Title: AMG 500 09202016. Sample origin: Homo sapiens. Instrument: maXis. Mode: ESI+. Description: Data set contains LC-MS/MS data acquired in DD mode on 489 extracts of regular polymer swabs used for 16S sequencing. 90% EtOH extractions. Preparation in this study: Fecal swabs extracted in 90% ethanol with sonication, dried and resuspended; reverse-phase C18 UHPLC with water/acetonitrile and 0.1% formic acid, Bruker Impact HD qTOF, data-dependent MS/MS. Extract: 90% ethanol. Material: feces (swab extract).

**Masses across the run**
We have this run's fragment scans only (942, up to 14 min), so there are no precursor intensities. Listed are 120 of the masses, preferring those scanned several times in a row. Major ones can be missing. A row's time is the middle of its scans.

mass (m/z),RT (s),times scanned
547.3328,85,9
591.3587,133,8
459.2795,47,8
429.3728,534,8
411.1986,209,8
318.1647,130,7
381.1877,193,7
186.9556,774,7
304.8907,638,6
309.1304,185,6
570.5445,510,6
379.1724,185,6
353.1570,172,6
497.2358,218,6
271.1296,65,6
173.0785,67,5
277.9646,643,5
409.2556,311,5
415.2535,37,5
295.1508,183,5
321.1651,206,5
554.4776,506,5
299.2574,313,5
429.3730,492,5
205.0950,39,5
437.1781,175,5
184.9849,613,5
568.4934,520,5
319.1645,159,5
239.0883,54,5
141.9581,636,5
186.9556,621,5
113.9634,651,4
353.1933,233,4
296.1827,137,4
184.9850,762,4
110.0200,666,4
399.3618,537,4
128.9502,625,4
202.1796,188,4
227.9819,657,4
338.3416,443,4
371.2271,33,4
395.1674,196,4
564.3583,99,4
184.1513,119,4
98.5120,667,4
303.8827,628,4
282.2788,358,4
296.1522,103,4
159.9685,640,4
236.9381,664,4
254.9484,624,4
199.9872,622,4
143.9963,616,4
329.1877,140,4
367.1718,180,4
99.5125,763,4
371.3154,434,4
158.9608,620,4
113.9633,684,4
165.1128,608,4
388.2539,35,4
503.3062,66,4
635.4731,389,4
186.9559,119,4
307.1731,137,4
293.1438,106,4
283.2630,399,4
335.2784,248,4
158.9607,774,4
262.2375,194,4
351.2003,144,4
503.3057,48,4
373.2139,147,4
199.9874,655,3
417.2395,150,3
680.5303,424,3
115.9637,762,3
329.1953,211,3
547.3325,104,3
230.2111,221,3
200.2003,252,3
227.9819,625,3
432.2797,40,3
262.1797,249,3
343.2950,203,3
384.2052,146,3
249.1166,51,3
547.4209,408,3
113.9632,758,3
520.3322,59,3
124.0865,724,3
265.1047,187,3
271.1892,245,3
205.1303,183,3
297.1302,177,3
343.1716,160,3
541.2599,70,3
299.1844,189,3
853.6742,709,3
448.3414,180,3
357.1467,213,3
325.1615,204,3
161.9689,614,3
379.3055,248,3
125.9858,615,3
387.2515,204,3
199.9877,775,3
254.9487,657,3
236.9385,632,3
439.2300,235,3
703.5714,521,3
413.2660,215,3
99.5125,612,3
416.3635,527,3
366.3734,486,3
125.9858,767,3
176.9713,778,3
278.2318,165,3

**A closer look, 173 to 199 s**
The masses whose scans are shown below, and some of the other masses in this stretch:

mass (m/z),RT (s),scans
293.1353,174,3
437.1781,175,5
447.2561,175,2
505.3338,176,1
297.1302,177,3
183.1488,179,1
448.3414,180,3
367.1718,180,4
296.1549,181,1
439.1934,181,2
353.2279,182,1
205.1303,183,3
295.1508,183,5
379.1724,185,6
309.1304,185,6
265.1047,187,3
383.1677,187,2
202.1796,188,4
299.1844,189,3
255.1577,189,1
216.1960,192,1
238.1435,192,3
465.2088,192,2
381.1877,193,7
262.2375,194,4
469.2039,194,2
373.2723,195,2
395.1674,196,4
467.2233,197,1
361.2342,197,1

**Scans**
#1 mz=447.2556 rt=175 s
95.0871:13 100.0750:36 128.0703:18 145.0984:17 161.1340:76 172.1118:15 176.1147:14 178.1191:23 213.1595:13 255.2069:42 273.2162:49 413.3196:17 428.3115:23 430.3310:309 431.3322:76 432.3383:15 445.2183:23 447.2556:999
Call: Best ion formula, uncertain: C20H40NaO9+. Another ion of the same compound would help confirm this.

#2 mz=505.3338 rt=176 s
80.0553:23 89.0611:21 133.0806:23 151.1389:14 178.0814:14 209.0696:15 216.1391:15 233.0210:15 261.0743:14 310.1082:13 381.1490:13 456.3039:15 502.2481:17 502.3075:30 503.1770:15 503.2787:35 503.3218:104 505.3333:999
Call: Best ion formula, uncertain: C34H41N4+. A better scan would help confirm this.

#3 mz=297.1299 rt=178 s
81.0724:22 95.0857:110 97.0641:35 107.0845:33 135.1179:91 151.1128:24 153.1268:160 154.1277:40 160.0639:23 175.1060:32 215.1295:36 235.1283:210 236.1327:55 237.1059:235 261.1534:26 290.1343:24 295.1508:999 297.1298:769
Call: The ion is C13H22NaO6+. A better scan would help confirm this.

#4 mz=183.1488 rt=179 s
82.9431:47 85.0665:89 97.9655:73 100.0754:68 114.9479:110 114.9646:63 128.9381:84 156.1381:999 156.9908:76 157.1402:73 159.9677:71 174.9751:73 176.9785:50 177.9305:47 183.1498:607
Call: Likely formula C10H18N2O ([M+H]+, ion C10H19N2O+). A better scan would help confirm this. Confidence 0.91.
Fragment ions: m/z 100.0754 C5H10NO+; m/z 156.1381 C9H18NO+; m/z 183.1498 C10H19N2O+ (precursor)

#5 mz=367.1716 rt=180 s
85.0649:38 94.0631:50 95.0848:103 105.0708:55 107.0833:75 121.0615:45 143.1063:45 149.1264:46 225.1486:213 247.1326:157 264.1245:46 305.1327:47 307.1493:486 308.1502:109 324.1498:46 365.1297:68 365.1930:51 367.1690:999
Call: Mass differences fit C2H4O2 to 307.1493. By mass alone: 95.0848 C7H11+, 85.0649 C5H9O+.

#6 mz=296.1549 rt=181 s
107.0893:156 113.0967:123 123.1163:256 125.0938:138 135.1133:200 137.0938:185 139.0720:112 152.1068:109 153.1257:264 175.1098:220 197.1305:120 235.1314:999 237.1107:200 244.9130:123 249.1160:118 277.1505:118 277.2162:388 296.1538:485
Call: By mass alone: 113.0967 C7H13O+.

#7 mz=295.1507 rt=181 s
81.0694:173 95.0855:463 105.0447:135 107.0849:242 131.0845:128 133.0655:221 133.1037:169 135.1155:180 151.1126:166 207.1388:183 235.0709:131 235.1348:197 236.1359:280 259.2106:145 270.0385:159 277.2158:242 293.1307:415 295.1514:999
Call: Best ion formula, uncertain: C14H24NaO5+. A better scan would help confirm this.

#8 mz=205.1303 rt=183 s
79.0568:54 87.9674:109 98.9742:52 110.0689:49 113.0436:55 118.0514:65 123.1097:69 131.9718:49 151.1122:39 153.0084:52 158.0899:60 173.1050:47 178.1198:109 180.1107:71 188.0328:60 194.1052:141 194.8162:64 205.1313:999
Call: Best ion formula, uncertain: C10H18N2NaO+. A better scan would help confirm this.

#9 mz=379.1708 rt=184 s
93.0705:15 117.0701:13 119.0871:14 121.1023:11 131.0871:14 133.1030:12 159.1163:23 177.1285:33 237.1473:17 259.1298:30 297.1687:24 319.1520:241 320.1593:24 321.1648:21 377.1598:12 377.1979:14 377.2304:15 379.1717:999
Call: Likely formula C18H28O7 ([M+Na]+, ion C18H28NaO7+). Confidence 0.92. Likely class: Carboxylic acids and derivatives. A better scan would help confirm this.
Fragment ions: m/z 93.0705 C7H9+; m/z 117.0701 C9H9+; m/z 159.1163 C12H15+; m/z 237.1473 C14H21O3+; m/z 259.1298 C14H20NaO3+; m/z 297.1687 C16H25O5+; m/z 319.1520 C16H24NaO5+; m/z 321.1648 C16H26NaO5+; m/z 379.1717 C18H28NaO7+ (precursor)

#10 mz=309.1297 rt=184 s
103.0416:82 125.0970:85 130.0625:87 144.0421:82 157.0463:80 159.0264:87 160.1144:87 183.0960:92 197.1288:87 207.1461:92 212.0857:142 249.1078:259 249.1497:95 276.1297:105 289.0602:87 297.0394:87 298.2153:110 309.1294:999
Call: Best ion formula, uncertain: C14H22NaO6+. A better scan would help confirm this.

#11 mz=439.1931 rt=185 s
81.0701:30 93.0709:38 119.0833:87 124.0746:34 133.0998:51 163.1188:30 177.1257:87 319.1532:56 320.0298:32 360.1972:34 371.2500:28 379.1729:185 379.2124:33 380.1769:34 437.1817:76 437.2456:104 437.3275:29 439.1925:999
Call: Best ion formula, uncertain: C20H32NaO9+.

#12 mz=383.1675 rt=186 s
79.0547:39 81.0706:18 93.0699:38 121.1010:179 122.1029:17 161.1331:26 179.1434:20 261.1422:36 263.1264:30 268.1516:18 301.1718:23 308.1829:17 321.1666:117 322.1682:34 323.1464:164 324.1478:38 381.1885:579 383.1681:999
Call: Likely formula C17H28O8 ([M+Na]+, ion C17H28NaO8+).

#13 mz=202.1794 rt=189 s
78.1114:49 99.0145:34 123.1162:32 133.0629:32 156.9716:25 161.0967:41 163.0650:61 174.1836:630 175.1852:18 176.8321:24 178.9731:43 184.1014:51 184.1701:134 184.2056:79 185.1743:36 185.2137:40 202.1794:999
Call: Best ion formula, uncertain: C11H24NO2+.

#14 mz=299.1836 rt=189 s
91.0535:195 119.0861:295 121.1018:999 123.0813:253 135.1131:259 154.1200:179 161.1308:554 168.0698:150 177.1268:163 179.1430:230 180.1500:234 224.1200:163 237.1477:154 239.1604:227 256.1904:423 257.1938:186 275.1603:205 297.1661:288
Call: Best ion formula, uncertain: C16H27O5+. A better scan would help confirm this. Some main peaks are unassigned, so the spectrum may be mixed.

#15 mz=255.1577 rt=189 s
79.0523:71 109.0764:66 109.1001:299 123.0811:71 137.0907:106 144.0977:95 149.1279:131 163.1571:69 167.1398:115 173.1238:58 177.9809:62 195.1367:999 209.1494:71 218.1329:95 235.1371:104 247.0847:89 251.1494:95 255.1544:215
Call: Best ion formula, uncertain: C12H24NaO4+. Confidence 0.59.
Fragment ions: m/z 109.1001 C8H13+; m/z 123.0811 C8H11O+; m/z 167.1398 C9H20NaO+; m/z 195.1367 C12H19O2+; m/z 209.1494 C11H22NaO2+; m/z 255.1544 C12H24NaO4+ (precursor)

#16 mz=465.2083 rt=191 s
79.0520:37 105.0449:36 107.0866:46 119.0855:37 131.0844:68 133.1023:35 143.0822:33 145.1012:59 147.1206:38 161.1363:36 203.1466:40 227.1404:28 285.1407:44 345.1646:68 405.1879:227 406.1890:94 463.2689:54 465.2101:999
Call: Best ion formula, uncertain: C22H34NaO9+. Confidence 0.61.
Fragment ions: m/z 119.0855 C9H11+; m/z 131.0844 C10H11+; m/z 145.1012 C11H13+; m/z 227.1404 C14H20NaO+; m/z 345.1646 C18H26NaO5+; m/z 405.1879 C20H30NaO7+; m/z 465.2101 C22H34NaO9+ (precursor)

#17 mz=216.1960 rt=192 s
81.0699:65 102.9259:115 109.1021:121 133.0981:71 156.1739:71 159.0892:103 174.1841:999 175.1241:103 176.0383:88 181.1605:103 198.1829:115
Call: Candidate ion formulas, none certain: C12H26NO2+, score 0.75. Assuming C12H26NO2+: assigned product ions: 174.1841 C10H24NO+, 156.1739 C10H22N+, 81.0699 C6H9+. Mass differences fit C2H2O to 174.1841.

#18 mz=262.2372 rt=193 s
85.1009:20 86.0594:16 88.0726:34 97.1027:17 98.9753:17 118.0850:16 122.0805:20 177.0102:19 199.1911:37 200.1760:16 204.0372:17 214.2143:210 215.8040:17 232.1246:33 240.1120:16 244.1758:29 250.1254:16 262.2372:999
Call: Best ion formula, uncertain: C14H32NO3+. A better scan would help confirm this.

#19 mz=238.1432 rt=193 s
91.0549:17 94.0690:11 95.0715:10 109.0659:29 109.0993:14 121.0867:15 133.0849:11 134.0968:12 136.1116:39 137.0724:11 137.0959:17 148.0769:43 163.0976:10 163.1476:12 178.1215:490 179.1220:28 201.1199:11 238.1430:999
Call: Likely formula C13H19NO3 ([M+H]+, ion C13H20NO3+). Confidence 0.83.
Fragment ions: m/z 136.1116 C9H14N+; m/z 178.1215 C11H16NO+; m/z 238.1430 C13H20NO3+ (precursor)

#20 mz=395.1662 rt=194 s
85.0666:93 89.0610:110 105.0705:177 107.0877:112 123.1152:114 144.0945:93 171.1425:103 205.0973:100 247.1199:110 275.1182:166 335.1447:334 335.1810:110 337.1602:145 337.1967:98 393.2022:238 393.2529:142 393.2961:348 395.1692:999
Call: Best ion formula, uncertain: C18H28NaO8+. A better scan would help confirm this.

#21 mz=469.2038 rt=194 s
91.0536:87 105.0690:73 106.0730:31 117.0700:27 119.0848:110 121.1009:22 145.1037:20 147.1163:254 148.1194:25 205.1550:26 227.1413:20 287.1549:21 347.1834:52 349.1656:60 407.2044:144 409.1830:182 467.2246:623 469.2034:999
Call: Likely formula C21H34O10 ([M+Na]+, ion C21H34NaO10+). Another ion of the same compound would help confirm this. Confidence 0.81.
Fragment ions: m/z 91.0536 C7H7+; m/z 105.0690 C8H9+; m/z 117.0700 C9H9+; m/z 119.0848 C9H11+; m/z 147.1163 C11H15+; m/z 205.1550 C12H22NaO+; m/z 349.1656 C19H25O6+; m/z 407.2044 C20H32NaO7+; m/z 409.1830 C19H30NaO8+; m/z 469.2034 C21H34NaO10+ (precursor)

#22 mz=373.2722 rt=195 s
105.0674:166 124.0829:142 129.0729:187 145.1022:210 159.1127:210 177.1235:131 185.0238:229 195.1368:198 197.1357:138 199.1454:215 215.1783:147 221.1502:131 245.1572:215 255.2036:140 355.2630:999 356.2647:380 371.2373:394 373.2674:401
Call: Best ion formula, uncertain: C24H37O3+. Some main peaks are unassigned, so the spectrum may be mixed.

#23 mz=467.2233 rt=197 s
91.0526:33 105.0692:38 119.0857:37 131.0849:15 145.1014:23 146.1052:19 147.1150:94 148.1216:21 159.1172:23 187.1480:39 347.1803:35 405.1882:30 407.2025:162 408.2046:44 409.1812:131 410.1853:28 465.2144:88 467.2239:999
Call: Likely formula C22H36O9 ([M+Na]+, ion C22H36NaO9+). A better scan would help confirm this. Confidence 0.71.
Fragment ions: m/z 105.0692 C8H9+; m/z 119.0857 C9H11+; m/z 131.0849 C10H11+; m/z 145.1014 C11H13+; m/z 159.1172 C12H15+; m/z 187.1480 C14H19+; m/z 347.1803 C18H28NaO5+; m/z 407.2025 C20H32NaO7+; m/z 409.1812 C19H30NaO8+; m/z 467.2239 C22H36NaO9+ (precursor)

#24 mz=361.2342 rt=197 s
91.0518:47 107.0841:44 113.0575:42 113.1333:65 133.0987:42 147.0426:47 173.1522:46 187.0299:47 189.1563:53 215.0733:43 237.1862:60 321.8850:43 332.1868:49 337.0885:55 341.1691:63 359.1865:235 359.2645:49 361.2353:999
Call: Best ion formula, uncertain: C20H34NaO4+.

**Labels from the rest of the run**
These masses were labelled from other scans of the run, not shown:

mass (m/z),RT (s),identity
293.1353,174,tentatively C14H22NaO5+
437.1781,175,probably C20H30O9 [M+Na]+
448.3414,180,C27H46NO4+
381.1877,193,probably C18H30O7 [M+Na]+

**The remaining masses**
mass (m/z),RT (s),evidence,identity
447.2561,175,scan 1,tentatively C20H40NaO9+
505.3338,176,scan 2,tentatively C34H41N4+
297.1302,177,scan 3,probably C13H22NaO6+
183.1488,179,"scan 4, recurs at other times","probably C10H18N2O [M+H]+ (perhaps background, or a peak's tail)"
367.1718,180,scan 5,unknown
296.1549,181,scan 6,unknown
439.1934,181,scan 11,tentatively C20H32NaO9+
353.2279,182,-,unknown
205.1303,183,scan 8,tentatively C10H18N2NaO+
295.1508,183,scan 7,tentatively C14H24NaO5+
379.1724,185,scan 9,probably C18H28O7 [M+Na]+
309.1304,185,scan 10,tentatively C14H22NaO6+
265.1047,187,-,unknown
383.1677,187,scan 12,probably C17H28O8 [M+Na]+
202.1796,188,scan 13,tentatively C11H24NO2+
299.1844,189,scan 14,tentatively C16H27O5+ (the spectrum may be mixed)
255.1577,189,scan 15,tentatively C12H24NaO4+
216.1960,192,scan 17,unknown
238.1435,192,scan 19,probably C13H19NO3 [M+H]+
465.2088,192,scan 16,tentatively C22H34NaO9+
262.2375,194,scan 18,tentatively C14H32NO3+
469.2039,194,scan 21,probably C21H34O10 [M+Na]+
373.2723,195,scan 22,tentatively C24H37O3+ (the spectrum may be mixed)
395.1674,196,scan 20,tentatively C18H28NaO8+
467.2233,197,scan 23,probably C22H36O9 [M+Na]+
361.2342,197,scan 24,tentatively C20H34NaO4+